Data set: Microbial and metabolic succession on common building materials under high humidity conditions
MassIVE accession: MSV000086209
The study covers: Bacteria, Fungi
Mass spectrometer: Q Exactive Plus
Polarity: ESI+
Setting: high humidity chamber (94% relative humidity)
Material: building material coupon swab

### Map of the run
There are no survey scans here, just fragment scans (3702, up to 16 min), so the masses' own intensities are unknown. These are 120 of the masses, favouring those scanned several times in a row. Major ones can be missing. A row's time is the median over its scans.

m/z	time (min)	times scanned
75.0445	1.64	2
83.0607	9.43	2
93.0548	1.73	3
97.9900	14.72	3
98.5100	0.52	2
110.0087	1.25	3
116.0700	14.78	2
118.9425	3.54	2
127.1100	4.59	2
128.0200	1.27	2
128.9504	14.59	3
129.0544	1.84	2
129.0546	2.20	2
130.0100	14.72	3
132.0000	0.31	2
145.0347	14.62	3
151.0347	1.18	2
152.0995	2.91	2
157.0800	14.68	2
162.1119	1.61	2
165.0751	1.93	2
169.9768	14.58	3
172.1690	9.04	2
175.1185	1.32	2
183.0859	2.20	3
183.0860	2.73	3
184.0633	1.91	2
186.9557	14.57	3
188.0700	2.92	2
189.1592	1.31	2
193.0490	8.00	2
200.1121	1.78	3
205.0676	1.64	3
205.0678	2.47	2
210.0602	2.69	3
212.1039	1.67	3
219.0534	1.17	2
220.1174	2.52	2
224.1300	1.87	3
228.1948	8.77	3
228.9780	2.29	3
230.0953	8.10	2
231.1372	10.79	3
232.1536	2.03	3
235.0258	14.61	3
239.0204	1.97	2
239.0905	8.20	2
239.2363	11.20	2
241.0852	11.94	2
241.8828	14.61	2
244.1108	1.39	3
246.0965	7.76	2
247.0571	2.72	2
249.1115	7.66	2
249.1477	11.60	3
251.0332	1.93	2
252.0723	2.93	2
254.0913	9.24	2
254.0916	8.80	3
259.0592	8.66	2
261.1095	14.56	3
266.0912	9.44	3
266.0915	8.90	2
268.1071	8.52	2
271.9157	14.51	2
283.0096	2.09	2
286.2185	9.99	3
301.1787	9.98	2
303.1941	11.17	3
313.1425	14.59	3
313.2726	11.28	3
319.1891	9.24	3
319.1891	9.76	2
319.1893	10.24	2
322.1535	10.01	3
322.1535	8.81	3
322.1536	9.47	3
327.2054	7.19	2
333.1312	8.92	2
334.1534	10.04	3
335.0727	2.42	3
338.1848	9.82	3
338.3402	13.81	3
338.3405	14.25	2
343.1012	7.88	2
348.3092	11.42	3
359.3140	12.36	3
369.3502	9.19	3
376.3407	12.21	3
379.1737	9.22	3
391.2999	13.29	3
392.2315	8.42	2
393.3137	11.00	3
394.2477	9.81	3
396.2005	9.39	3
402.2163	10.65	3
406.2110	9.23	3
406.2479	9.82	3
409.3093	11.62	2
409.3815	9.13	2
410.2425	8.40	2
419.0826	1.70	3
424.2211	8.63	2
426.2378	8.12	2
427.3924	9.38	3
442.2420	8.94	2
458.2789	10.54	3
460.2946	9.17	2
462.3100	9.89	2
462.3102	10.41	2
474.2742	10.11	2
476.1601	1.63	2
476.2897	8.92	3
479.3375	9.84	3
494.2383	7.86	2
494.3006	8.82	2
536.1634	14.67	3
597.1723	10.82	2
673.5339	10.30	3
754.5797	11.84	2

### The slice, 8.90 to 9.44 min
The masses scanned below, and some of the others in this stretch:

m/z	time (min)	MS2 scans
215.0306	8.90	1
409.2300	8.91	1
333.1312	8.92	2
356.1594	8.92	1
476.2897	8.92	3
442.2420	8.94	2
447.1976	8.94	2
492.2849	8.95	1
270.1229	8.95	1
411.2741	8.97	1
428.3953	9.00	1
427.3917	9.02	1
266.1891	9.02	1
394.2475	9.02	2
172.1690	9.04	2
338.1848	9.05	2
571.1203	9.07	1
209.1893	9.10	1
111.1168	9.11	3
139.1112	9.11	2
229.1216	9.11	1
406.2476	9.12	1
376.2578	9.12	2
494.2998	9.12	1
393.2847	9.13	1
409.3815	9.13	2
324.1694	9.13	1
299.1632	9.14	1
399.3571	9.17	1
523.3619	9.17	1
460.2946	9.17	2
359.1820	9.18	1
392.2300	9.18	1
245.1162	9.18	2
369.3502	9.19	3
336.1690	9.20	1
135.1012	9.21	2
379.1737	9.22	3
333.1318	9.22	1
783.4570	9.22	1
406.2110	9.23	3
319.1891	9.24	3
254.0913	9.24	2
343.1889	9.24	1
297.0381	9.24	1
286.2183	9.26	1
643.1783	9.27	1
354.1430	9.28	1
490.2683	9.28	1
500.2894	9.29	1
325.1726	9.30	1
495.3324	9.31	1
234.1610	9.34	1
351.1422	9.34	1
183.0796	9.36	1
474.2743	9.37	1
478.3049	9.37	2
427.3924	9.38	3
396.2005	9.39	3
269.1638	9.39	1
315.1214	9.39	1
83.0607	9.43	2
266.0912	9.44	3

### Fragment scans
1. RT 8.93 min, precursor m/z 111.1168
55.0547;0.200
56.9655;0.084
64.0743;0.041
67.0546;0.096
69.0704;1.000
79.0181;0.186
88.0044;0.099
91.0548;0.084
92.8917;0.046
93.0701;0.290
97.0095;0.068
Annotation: The ion is C8H15+. Estimated probability 1.00.
Peak assignments:
  m/z 55.0547 C4H7+ (loss of C4H8)
  m/z 67.0546 C5H7+ (loss of C3H8)
  m/z 69.0704 C5H9+ (loss of C3H6)

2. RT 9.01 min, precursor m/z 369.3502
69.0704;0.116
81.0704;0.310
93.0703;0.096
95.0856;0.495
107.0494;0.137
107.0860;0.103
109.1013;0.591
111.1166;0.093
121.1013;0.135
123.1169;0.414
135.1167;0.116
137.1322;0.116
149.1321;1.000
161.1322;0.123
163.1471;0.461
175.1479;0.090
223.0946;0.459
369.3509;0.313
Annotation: The ion is C27H45+. Estimated probability 1.00.
Peak assignments:
  m/z 69.0704 C5H9+
  m/z 81.0704 C6H9+
  m/z 93.0703 C7H9+
  m/z 95.0856 C7H11+
  m/z 107.0860 C8H11+
  m/z 109.1013 C8H13+
  m/z 111.1166 C8H15+
  m/z 121.1013 C9H13+
  m/z 123.1169 C9H15+
  m/z 135.1167 C10H15+
  m/z 137.1322 C10H17+
  m/z 149.1321 C11H17+
  m/z 161.1322 C12H17+
  m/z 163.1471 C12H19+
  m/z 175.1479 C13H19+
  m/z 369.3509 precursor

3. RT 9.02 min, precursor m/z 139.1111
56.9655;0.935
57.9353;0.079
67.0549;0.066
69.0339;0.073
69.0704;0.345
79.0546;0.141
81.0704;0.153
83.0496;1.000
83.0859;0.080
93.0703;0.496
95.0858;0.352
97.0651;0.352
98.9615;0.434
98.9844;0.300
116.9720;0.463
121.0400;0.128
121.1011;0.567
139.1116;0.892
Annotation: The ion is C9H15O+. Estimated probability 1.00.
Peak assignments:
  m/z 67.0549 C5H7+ (loss of C4H8O)
  m/z 69.0339 C4H5O+ (loss of C5H10)
  m/z 69.0704 C5H9+ (loss of C4H6O)
  m/z 79.0546 C6H7+ (loss of C3H8O)
  m/z 81.0704 C6H9+ (loss of C3H6O)
  m/z 83.0496 C5H7O+ (loss of C4H8)
  m/z 83.0859 C6H11+ (loss of C3H4O)
  m/z 93.0703 C7H9+ (loss of C2H6O)
  m/z 95.0858 C7H11+ (loss of C2H4O)
  m/z 97.0651 C6H9O+ (loss of C3H6)
  m/z 121.1011 C9H13+ (loss of H2O)
  m/z 139.1116 precursor
Candidates for C9H14O [M+H]+, with the chance of each:
  2,4-Nonadienal, CCCCC=CC=CC=O (14%)
  Isophorone, CC1=CC(=O)CC(C)(C)C1 (10%)
  CC(C)C1C=CC(=O)CC1 (4%)
  not listed (72%)

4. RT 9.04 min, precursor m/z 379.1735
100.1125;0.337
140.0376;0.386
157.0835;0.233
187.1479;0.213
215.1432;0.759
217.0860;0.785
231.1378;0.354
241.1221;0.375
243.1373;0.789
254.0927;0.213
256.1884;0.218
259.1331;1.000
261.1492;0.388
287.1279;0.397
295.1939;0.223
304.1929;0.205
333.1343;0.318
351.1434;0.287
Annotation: C20H27O7+; most likely C20H26O7 as [M+H]+. No structure assigned. Estimated probability 0.92.
Peak assignments:
  m/z 187.1479 C14H19+
  m/z 215.1432 C15H19O+
  m/z 217.0860 C13H13O3+
  m/z 231.1378 C15H19O2+
  m/z 241.1221 C16H17O2+
  m/z 243.1373 C16H19O2+
  m/z 259.1331 C16H19O3+
  m/z 261.1492 C16H21O3+
  m/z 287.1279 C17H19O4+ (loss of C3H8O3)
  m/z 333.1343 C18H21O6+ (loss of C2H6O)
  m/z 351.1434 C18H23O7+ (loss of C2H4)

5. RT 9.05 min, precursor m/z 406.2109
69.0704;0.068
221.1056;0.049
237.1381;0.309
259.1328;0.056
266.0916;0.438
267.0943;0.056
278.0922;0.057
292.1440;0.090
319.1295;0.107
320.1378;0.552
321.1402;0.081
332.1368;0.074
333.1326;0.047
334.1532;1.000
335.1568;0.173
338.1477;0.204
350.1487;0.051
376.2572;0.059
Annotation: C24H28N3O3+; most likely C24H27N3O3 as [M+H]+. No structure assigned. Estimated probability 0.96.
Peak assignments:
  m/z 69.0704 C5H9+
  m/z 237.1381 C16H17N2+
  m/z 259.1328 C16H19O3+
  m/z 266.0916 C15H12N3O2+
  m/z 278.0922 C16H12N3O2+
  m/z 292.1440 C18H18N3O+
  m/z 319.1295 C19H17N3O2+•
  m/z 320.1378 C19H18N3O2+ (loss of C5H10O)
  m/z 334.1532 C20H20N3O2+ (loss of C4H8O)
  m/z 338.1477 C19H20N3O3+ (loss of C5H8)
  m/z 350.1487 C20H20N3O3+ (loss of C4H8)

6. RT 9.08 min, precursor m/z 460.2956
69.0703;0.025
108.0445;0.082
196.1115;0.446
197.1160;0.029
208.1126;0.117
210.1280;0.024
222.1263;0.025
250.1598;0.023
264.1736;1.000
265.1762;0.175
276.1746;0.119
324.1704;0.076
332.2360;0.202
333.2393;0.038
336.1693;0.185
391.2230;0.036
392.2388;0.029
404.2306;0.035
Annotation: C29H38N3O2+; most likely C29H37N3O2 as [M+H]+. No structure assigned. Estimated probability 0.96.
Peak assignments:
  m/z 108.0445 C6H6NO+
  m/z 196.1115 C14H14N+
  m/z 208.1126 C15H14N+
  m/z 264.1736 C19H22N+
  m/z 276.1746 C20H22N+
  m/z 324.1704 C19H22N3O2+
  m/z 332.2360 C24H30N+
  m/z 336.1693 C20H22N3O2+

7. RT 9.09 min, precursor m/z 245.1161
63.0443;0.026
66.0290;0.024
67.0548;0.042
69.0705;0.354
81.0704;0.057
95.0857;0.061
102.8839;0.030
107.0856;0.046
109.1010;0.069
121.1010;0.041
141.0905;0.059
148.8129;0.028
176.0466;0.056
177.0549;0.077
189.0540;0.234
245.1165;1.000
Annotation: The ion is C15H17O3+. Estimated probability 0.98.
Peak assignments:
  m/z 63.0443 C2H7O2+
  m/z 67.0548 C5H7+
  m/z 69.0705 C5H9+
  m/z 81.0704 C6H9+
  m/z 95.0857 C7H11+
  m/z 107.0856 C8H11+
  m/z 109.1010 C8H13+
  m/z 121.1010 C9H13+
  m/z 141.0905 C8H13O2+
  m/z 176.0466 C10H8O3+•
  m/z 177.0549 C10H9O3+ (loss of C5H8)
  m/z 189.0540 C11H9O3+ (loss of C4H8)
  m/z 245.1165 precursor

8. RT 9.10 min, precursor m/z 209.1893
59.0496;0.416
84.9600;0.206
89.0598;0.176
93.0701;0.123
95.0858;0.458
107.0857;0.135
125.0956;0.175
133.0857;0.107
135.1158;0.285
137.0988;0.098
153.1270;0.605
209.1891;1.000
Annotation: The ion is C14H25O+. Estimated probability 1.00.
Peak assignments:
  m/z 59.0496 C3H7O+
  m/z 93.0701 C7H9+
  m/z 95.0858 C7H11+
  m/z 107.0857 C8H11+
  m/z 125.0956 C8H13O+ (loss of C6H12)
  m/z 135.1158 C10H15+ (loss of C4H10O)
  m/z 153.1270 C10H17O+ (loss of C4H8)
  m/z 209.1891 precursor

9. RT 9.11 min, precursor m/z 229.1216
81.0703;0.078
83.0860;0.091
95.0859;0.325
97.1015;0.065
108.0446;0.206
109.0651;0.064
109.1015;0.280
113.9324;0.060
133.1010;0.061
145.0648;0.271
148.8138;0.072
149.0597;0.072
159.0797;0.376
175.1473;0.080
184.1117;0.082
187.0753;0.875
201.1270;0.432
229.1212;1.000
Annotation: The ion is C15H17O2+. Estimated probability 1.00.
Peak assignments:
  m/z 81.0703 C6H9+
  m/z 83.0860 C6H11+
  m/z 95.0859 C7H11+
  m/z 97.1015 C7H13+
  m/z 109.0651 C7H9O+
  m/z 109.1015 C8H13+
  m/z 133.1010 C10H13+ (loss of C5H4O2)
  m/z 145.0648 C10H9O+ (loss of C5H8O)
  m/z 149.0597 C9H9O2+ (loss of C6H8)
  m/z 159.0797 C11H11O+ (loss of C4H6O)
  m/z 187.0753 C12H11O2+ (loss of C3H6)
  m/z 201.1270 C14H17O+ (loss of CO)
  m/z 229.1212 precursor

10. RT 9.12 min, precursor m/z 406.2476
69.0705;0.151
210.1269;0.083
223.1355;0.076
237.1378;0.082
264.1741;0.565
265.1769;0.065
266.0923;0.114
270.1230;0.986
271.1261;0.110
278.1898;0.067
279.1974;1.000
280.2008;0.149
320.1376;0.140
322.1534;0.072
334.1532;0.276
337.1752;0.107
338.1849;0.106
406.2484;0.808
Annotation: C25H32N3O2+; most likely C25H31N3O2 as [M+H]+. No structure assigned. Estimated probability 0.98. Likely class: Carboxylic acids and derivatives.
Peak assignments:
  m/z 69.0705 C5H9+
  m/z 210.1269 C15H16N+
  m/z 237.1378 C16H17N2+
  m/z 264.1741 C19H22N+
  m/z 266.0923 C15H12N3O2+
  m/z 270.1230 C15H16N3O2+
  m/z 278.1898 C20H24N+
  m/z 279.1974 C20H25N+•
  m/z 320.1376 C19H18N3O2+ (loss of C6H14)
  m/z 322.1534 C19H20N3O2+ (loss of C6H12)
  m/z 334.1532 C20H20N3O2+ (loss of C5H12)
  m/z 338.1849 C20H24N3O2+ (loss of C5H8)
  m/z 406.2484 precursor

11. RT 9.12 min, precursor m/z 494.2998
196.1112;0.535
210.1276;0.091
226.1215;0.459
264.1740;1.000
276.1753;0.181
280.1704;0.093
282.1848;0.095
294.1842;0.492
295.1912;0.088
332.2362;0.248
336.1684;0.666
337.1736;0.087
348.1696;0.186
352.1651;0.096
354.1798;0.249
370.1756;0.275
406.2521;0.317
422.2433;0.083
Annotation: The ion is C29H40N3O4+. This ion alone may not settle the call. Estimated probability 0.91.
Peak assignments:
  m/z 196.1112 C14H14N+
  m/z 210.1276 C15H16N+
  m/z 226.1215 C15H16NO+
  m/z 264.1740 C19H22N+
  m/z 276.1753 C20H22N+
  m/z 280.1704 C19H22NO+
  m/z 282.1848 C19H24NO+
  m/z 294.1842 C20H24NO+
  m/z 295.1912 C17H27O4+
  m/z 332.2362 C24H30N+
  m/z 336.1684 C20H22N3O2+
  m/z 348.1696 C21H22N3O2+
  m/z 352.1651 C20H22N3O3+
  m/z 354.1798 C20H24N3O3+
  m/z 370.1756 C20H24N3O4+
  m/z 406.2521 C27H34O3+•
  m/z 422.2433 C25H32N3O3+ (loss of C4H8O)

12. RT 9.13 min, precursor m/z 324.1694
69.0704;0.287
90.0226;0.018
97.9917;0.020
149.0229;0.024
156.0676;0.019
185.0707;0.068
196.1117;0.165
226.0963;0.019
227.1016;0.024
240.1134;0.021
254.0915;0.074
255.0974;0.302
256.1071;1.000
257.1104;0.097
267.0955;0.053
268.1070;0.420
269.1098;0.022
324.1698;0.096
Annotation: [M+H]+ of neoechinulin A (C19H21N3O2); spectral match. C=CC(C)(C)c1[nH]c2ccccc2c1C=C1NC(=O)C(C)NC1=O.
Peak assignments:
  m/z 69.0704 C5H9+ (*C(C)(C)C=C)
  m/z 185.0707 C11H9N2O+
  m/z 196.1117 C14H14N+
  m/z 240.1134 C14H14N3O+ (loss of C5H8O)
  m/z 256.1071 C14H14N3O2+ (*c1[nH]c2ccccc2c1C=C1NC(=O)C(C)NC1=O)
  m/z 268.1070 C15H14N3O2+ (loss of C4H8)
  m/z 324.1698 precursor

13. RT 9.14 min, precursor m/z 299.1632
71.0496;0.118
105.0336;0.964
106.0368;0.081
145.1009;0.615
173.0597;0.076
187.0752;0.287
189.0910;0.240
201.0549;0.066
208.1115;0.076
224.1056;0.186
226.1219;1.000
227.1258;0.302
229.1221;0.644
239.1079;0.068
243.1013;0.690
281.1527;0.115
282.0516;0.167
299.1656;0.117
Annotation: C19H23O3+; most likely C19H22O3 as [M+H]+. No structure assigned. Estimated probability 0.83.
Peak assignments:
  m/z 71.0496 C4H7O+
  m/z 105.0336 C7H5O+
  m/z 145.1009 C11H13+
  m/z 173.0597 C11H9O2+
  m/z 187.0752 C12H11O2+
  m/z 189.0910 C12H13O2+
  m/z 201.0549 C12H9O3+ (loss of C7H14)
  m/z 229.1221 C15H17O2+ (loss of C4H6O)
  m/z 239.1079 C16H15O2+ (loss of C3H8O)
  m/z 243.1013 C15H15O3+ (loss of C4H8)
  m/z 281.1527 C19H21O2+ (loss of H2O)
  m/z 299.1656 precursor

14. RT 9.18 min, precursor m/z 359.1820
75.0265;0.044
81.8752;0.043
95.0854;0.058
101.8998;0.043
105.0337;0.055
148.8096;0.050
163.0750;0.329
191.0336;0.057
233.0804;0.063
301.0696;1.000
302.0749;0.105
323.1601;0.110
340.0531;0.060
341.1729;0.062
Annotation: Ion formula probably C19H28NaO5+. This ion alone may not settle the call. Much of the strong signal is not assigned to this ion.

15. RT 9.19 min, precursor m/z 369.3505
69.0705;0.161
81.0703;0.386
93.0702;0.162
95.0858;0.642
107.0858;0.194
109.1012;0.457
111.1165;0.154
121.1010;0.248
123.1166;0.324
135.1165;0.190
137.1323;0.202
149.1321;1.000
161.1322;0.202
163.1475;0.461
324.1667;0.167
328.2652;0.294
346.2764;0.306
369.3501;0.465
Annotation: The ion is C27H45+. Estimated probability 1.00.
Peak assignments:
  m/z 69.0705 C5H9+
  m/z 81.0703 C6H9+
  m/z 93.0702 C7H9+
  m/z 95.0858 C7H11+
  m/z 107.0858 C8H11+
  m/z 109.1012 C8H13+
  m/z 111.1165 C8H15+
  m/z 121.1010 C9H13+
  m/z 123.1166 C9H15+
  m/z 135.1165 C10H15+
  m/z 137.1323 C10H17+
  m/z 149.1321 C11H17+
  m/z 161.1322 C12H17+
  m/z 163.1475 C12H19+
  m/z 369.3501 precursor

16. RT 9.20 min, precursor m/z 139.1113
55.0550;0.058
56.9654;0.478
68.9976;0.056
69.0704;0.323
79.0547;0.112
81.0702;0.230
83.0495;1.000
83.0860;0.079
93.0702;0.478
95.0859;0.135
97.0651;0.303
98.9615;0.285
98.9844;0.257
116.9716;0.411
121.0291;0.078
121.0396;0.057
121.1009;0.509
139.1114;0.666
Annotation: The ion is C9H15O+. Estimated probability 1.00.
Peak assignments:
  m/z 55.0550 C4H7+ (loss of C5H8O)
  m/z 69.0704 C5H9+ (loss of C4H6O)
  m/z 79.0547 C6H7+ (loss of C3H8O)
  m/z 81.0702 C6H9+ (loss of C3H6O)
  m/z 83.0495 C5H7O+ (loss of C4H8)
  m/z 83.0860 C6H11+ (loss of C3H4O)
  m/z 93.0702 C7H9+ (loss of C2H6O)
  m/z 95.0859 C7H11+ (loss of C2H4O)
  m/z 97.0651 C6H9O+ (loss of C3H6)
  m/z 121.1009 C9H13+ (loss of H2O)
  m/z 139.1114 precursor
Candidates for C9H14O [M+H]+, with the chance of each:
  2,4-Nonadienal, CCCCC=CC=CC=O (14%)
  Isophorone, CC1=CC(=O)CC(C)(C)C1 (10%)
  CC(C)C1C=CC(=O)CC1 (4%)
  not listed (72%)

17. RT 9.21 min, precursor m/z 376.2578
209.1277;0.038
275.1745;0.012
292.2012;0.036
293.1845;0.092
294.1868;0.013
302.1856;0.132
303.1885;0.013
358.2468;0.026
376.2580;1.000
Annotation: The ion is C21H34N3O3+. Estimated probability 0.93. Likely class: Benzene and substituted derivatives.
Peak assignments:
  m/z 209.1277 C11H17N2O2+
  m/z 275.1745 C16H23N2O2+
  m/z 292.2012 C16H26N3O2+ (loss of C5H8O)
  m/z 293.1845 C16H25N2O3+ (loss of C5H9N)
  m/z 302.1856 C17H24N3O2+ (loss of C4H10O)
  m/z 358.2468 C21H32N3O2+ (loss of H2O)
  m/z 376.2580 precursor

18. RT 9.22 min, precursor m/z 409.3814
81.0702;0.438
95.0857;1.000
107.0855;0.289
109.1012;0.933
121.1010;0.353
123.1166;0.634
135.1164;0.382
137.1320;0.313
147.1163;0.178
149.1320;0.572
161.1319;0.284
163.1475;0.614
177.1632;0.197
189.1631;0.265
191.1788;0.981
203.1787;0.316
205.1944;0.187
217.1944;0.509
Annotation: The ion is C30H49+. Estimated probability 1.00.
Peak assignments:
  m/z 81.0702 C6H9+
  m/z 95.0857 C7H11+
  m/z 107.0855 C8H11+
  m/z 109.1012 C8H13+
  m/z 121.1010 C9H13+
  m/z 123.1166 C9H15+
  m/z 135.1164 C10H15+
  m/z 137.1320 C10H17+
  m/z 147.1163 C11H15+
  m/z 149.1320 C11H17+
  m/z 161.1319 C12H17+
  m/z 163.1475 C12H19+
  m/z 177.1632 C13H21+
  m/z 189.1631 C14H21+
  m/z 191.1788 C14H23+
  m/z 203.1787 C15H23+
  m/z 205.1944 C15H25+
  m/z 217.1944 C16H25+

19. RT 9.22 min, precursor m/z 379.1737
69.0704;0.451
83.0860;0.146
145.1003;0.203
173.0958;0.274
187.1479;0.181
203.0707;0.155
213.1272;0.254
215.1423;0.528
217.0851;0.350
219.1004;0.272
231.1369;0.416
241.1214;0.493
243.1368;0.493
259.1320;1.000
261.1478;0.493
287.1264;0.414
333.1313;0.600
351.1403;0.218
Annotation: C20H27O7+; most likely C20H26O7 as [M+H]+. No structure assigned. Estimated probability 0.96.
Peak assignments:
  m/z 69.0704 C5H9+
  m/z 83.0860 C6H11+
  m/z 145.1003 C11H13+
  m/z 173.0958 C12H13O+
  m/z 187.1479 C14H19+
  m/z 203.0707 C12H11O3+
  m/z 213.1272 C15H17O+
  m/z 215.1423 C15H19O+
  m/z 217.0851 C13H13O3+
  m/z 219.1004 C13H15O3+
  m/z 231.1369 C15H19O2+
  m/z 241.1214 C16H17O2+
  m/z 243.1368 C16H19O2+
  m/z 259.1320 C16H19O3+
  m/z 261.1478 C16H21O3+
  m/z 287.1264 C17H19O4+ (loss of C3H8O3)
  m/z 333.1313 C18H21O6+ (loss of C2H6O)

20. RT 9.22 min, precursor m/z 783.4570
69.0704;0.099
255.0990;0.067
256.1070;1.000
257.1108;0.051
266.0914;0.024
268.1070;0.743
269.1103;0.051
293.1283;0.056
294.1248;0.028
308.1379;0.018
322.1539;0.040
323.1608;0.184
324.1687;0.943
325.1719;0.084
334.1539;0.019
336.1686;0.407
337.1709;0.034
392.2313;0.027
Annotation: The ion is C48H59N6O4+. Estimated probability 0.98.
Peak assignments:
  m/z 69.0704 C5H9+
  m/z 255.0990 C12H11N6O+
  m/z 256.1070 C14H14N3O2+
  m/z 268.1070 C15H14N3O2+
  m/z 293.1283 C18H17N2O2+
  m/z 323.1608 C17H19N6O+
Candidates for C24H29N3O2 [2M+H]+, with the chance of each:
  Neoechinulin D, C=CC(C)(C)c1[nH]c2cc(CC=C(C)C)ccc2c1C=C1N=C(O)C(C)N=C1O (18%)
  isoechinulin A, C=CC(C)(C)c1[nH]c2ccc(CC=C(C)C)cc2c1C=C1NC(=O)C(C)NC1=O (14%)
  variecolorin G, C=CC(C)(C)c1[nH]c2c(CC=C(C)C)cccc2c1C=C1N=C(O)C(C)N=C1O (3%)
  not listed (65%)

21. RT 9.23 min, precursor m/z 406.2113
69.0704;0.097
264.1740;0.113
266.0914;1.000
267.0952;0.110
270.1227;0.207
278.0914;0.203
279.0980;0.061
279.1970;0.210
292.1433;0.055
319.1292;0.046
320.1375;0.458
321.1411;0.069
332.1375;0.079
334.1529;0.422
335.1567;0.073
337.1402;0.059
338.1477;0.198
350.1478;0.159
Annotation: C24H28N3O3+; most likely C24H27N3O3 as [M+H]+. No structure assigned. Estimated probability 0.98. Likely class: Indoles and derivatives.
Peak assignments:
  m/z 69.0704 C5H9+
  m/z 264.1740 C19H22N+
  m/z 266.0914 C15H12N3O2+
  m/z 270.1227 C15H16N3O2+
  m/z 278.0914 C16H12N3O2+
  m/z 279.1970 C20H25N+•
  m/z 292.1433 C18H18N3O+
  m/z 320.1375 C19H18N3O2+ (loss of C5H10O)
  m/z 332.1375 C20H18N3O2+ (loss of C4H10O)
  m/z 334.1529 C20H20N3O2+ (loss of C4H8O)
  m/z 338.1477 C19H20N3O3+ (loss of C5H8)
  m/z 350.1478 C20H20N3O3+ (loss of C4H8)
Candidates for C24H27N3O3 [M+H]+, with the chance of each:
  C=CC(C)(C)c1[nH]c2ccc(CC3OC3(C)C)cc2c1C=c1[nH]c(=O)c(=C)[nH]c1=O (8%)
  C=CC(C)(C)c1[nH]c2ccc(CC(O)C(=C)C)cc2c1C=c1[nH]c(=O)c(=C)[nH]c1=O (in silico) (4%)
  not listed (88%)

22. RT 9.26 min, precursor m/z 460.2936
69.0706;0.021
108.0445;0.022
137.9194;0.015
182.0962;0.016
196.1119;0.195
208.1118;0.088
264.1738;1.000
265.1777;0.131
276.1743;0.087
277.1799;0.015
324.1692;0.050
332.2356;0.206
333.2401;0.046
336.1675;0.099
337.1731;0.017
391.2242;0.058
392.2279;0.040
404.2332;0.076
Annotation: C29H38N3O2+; most likely C29H37N3O2 as [M+H]+. No structure assigned. Estimated probability 0.96.
Peak assignments:
  m/z 196.1119 C14H14N+
  m/z 208.1118 C15H14N+
  m/z 264.1738 C19H22N+
  m/z 276.1743 C20H22N+
  m/z 324.1692 C19H22N3O2+
  m/z 332.2356 C24H30N+
  m/z 404.2332 C25H30N3O2+ (loss of C4H8)

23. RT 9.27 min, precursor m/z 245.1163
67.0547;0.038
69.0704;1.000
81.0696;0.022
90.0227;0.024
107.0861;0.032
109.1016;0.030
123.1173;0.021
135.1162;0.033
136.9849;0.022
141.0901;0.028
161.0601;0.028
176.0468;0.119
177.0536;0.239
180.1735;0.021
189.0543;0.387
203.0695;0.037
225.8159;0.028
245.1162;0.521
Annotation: The ion is C15H17O3+. Estimated probability 1.00.
Peak assignments:
  m/z 69.0704 C5H9+
  m/z 176.0468 C10H8O3+•
  m/z 177.0536 C10H9O3+ (loss of C5H8)
  m/z 189.0543 C11H9O3+ (loss of C4H8)
  m/z 245.1162 precursor

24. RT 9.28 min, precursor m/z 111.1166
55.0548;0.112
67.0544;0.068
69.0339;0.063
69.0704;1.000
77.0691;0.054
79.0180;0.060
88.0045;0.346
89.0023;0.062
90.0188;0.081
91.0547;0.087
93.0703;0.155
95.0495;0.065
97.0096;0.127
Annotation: The ion is C8H15+. Estimated probability 1.00.
Peak assignments:
  m/z 55.0548 C4H7+ (loss of C4H8)
  m/z 67.0544 C5H7+ (loss of C3H8)
  m/z 69.0704 C5H9+ (loss of C3H6)

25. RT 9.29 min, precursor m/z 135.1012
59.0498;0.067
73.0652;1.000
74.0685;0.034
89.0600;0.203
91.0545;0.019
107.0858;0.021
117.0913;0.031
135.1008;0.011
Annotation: The ion is C6H15O3+. Estimated probability 1.00.
Peak assignments:
  m/z 59.0498 C3H7O+ (loss of C3H8O2)
  m/z 73.0652 C4H9O+ (loss of C2H6O2)
  m/z 89.0600 C4H9O2+ (loss of C2H6O)
  m/z 135.1008 precursor

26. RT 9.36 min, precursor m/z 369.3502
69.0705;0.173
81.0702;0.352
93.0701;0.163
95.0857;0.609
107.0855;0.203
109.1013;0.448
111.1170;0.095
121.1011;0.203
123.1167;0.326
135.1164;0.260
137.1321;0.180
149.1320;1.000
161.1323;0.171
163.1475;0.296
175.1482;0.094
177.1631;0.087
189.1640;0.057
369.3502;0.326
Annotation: The ion is C27H45+. Estimated probability 1.00.
Peak assignments:
  m/z 69.0705 C5H9+
  m/z 81.0702 C6H9+
  m/z 93.0701 C7H9+
  m/z 95.0857 C7H11+
  m/z 107.0855 C8H11+
  m/z 109.1013 C8H13+
  m/z 111.1170 C8H15+
  m/z 121.1011 C9H13+
  m/z 123.1167 C9H15+
  m/z 135.1164 C10H15+
  m/z 137.1321 C10H17+
  m/z 149.1320 C11H17+
  m/z 161.1323 C12H17+
  m/z 163.1475 C12H19+
  m/z 175.1482 C13H19+
  m/z 177.1631 C13H21+
  m/z 189.1640 C14H21+
  m/z 369.3502 precursor

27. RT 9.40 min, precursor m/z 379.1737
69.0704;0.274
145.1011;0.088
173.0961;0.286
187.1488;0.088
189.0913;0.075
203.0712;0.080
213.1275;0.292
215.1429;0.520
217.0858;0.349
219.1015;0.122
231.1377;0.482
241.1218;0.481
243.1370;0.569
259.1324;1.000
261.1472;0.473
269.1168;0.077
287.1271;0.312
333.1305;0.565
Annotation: C20H27O7+; most likely C20H26O7 as [M+H]+. No structure assigned. Estimated probability 0.97.
Peak assignments:
  m/z 69.0704 C5H9+
  m/z 145.1011 C11H13+
  m/z 173.0961 C12H13O+
  m/z 187.1488 C14H19+
  m/z 189.0913 C12H13O2+
  m/z 203.0712 C12H11O3+
  m/z 213.1275 C15H17O+
  m/z 215.1429 C15H19O+
  m/z 217.0858 C13H13O3+
  m/z 219.1015 C13H15O3+
  m/z 231.1377 C15H19O2+
  m/z 241.1218 C16H17O2+
  m/z 243.1370 C16H19O2+
  m/z 259.1324 C16H19O3+
  m/z 261.1472 C16H21O3+
  m/z 269.1168 C17H17O3+
  m/z 287.1271 C17H19O4+ (loss of C3H8O3)

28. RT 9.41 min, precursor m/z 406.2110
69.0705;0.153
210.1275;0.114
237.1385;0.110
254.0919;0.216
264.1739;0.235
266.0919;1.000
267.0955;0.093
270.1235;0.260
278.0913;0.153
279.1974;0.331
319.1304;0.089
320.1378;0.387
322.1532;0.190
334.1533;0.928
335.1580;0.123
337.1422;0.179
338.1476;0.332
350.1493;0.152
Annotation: C24H28N3O3+; most likely C24H27N3O3 as [M+H]+. No structure assigned. Estimated probability 0.97. Likely class: Indoles and derivatives.
Peak assignments:
  m/z 69.0705 C5H9+
  m/z 210.1275 C15H16N+
  m/z 237.1385 C16H17N2+
  m/z 254.0919 C14H12N3O2+
  m/z 264.1739 C19H22N+
  m/z 266.0919 C15H12N3O2+
  m/z 270.1235 C15H16N3O2+
  m/z 278.0913 C16H12N3O2+
  m/z 279.1974 C20H25N+•
  m/z 320.1378 C19H18N3O2+ (loss of C5H10O)
  m/z 322.1532 C19H20N3O2+ (loss of C5H8O)
  m/z 334.1533 C20H20N3O2+ (loss of C4H8O)
  m/z 337.1422 C19H19N3O3+•
  m/z 350.1493 C20H20N3O3+ (loss of C4H8)
Candidates for C24H27N3O3 [M+H]+, with the chance of each:
  C=CC(C)(C)c1[nH]c2ccc(CC3OC3(C)C)cc2c1C=c1[nH]c(=O)c(=C)[nH]c1=O (8%)
  C=CC(C)(C)c1[nH]c2ccc(CC(O)C(=C)C)cc2c1C=c1[nH]c(=O)c(=C)[nH]c1=O (in silico) (4%)
  not listed (88%)

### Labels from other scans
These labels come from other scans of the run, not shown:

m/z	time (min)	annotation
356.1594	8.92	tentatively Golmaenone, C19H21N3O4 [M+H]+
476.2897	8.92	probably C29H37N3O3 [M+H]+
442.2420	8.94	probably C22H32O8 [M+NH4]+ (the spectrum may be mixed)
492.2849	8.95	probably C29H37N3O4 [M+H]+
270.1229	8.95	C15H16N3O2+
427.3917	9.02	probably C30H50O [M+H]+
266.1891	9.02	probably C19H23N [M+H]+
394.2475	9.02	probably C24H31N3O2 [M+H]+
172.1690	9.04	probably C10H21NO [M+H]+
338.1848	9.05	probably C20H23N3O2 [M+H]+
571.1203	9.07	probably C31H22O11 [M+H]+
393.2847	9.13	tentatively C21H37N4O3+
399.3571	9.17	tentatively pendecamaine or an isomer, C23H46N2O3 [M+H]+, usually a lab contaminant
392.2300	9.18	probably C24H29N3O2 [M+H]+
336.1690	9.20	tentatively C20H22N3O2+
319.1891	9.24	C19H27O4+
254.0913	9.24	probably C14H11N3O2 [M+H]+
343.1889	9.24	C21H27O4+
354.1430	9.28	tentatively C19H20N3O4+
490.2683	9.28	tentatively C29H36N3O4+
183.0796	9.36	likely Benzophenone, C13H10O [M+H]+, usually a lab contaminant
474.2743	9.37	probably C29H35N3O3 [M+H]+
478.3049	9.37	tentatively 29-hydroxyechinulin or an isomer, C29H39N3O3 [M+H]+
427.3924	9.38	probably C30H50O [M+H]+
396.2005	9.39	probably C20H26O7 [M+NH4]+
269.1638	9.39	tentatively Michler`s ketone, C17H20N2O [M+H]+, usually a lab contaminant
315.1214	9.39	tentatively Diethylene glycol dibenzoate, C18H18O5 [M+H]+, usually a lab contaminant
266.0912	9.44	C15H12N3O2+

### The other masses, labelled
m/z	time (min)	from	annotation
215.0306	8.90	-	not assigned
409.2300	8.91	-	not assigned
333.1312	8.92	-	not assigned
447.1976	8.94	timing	probably [M+Na]+ of the molecule that gives 442.2420 (C22H32O8)
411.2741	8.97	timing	probably [M+NH4]+ of the molecule that gives 394.2475 (C24H31N3O2)
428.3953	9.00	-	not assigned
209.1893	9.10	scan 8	C14H25O+
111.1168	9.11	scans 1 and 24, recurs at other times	C8H15+ (perhaps background, or a peak's tail)
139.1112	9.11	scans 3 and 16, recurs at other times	C9H15O+ (perhaps background, or a peak's tail)
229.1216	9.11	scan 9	C15H17O2+
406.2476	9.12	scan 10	probably C25H31N3O2 [M+H]+
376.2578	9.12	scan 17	C21H34N3O3+
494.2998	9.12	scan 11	probably C29H40N3O4+
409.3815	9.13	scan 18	C30H49+
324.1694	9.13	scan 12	putatively neoechinulin A, C19H21N3O2 [M+H]+
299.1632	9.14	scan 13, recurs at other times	probably C19H22O3 [M+H]+ (perhaps background, or a peak's tail)
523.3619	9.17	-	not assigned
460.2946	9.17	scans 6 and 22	probably C29H37N3O2 [M+H]+
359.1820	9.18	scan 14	tentatively C19H28NaO5+ (the spectrum may be mixed)
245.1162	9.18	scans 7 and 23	C15H17O3+
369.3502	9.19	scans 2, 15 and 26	C27H45+
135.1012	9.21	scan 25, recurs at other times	C6H15O3+ (perhaps background, or a peak's tail)
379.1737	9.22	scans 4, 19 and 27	probably C20H26O7 [M+H]+
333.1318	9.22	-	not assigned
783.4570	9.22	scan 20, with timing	probably [2M+H]+ of the molecule that gives 392.2300 (C24H29N3O2)
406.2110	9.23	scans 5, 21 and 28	probably C24H27N3O3 [M+H]+
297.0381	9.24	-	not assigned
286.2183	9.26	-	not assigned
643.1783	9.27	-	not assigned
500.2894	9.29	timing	probably [M+Na]+ of the molecule that gives 478.3049 (tentatively 29-hydroxyechinulin or an isomer)
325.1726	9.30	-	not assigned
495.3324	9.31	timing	probably [M+NH4]+ of the molecule that gives 478.3049 (tentatively 29-hydroxyechinulin or an isomer)
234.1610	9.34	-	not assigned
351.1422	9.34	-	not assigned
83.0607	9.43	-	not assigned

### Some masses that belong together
- At 8.94 min, 2 masses probably come from one molecule, C22H32O8: 442.2420 [M+NH4]+ and 447.1976 [M+Na]+.
- At 9.02 min, 2 masses probably come from one molecule, C24H31N3O2: 394.2475 [M+H]+ and 411.2741 [M+NH4]+.
- At 9.18 min, 2 masses probably come from one molecule, C24H29N3O2: 392.2300 [M+H]+ and 783.4570 [2M+H]+.
- At 9.37 min, 3 masses probably come from one molecule, tentatively 29-hydroxyechinulin or an isomer (C29H39N3O3): 478.3049 [M+H]+, 500.2894 [M+Na]+ and 495.3324 [M+NH4]+.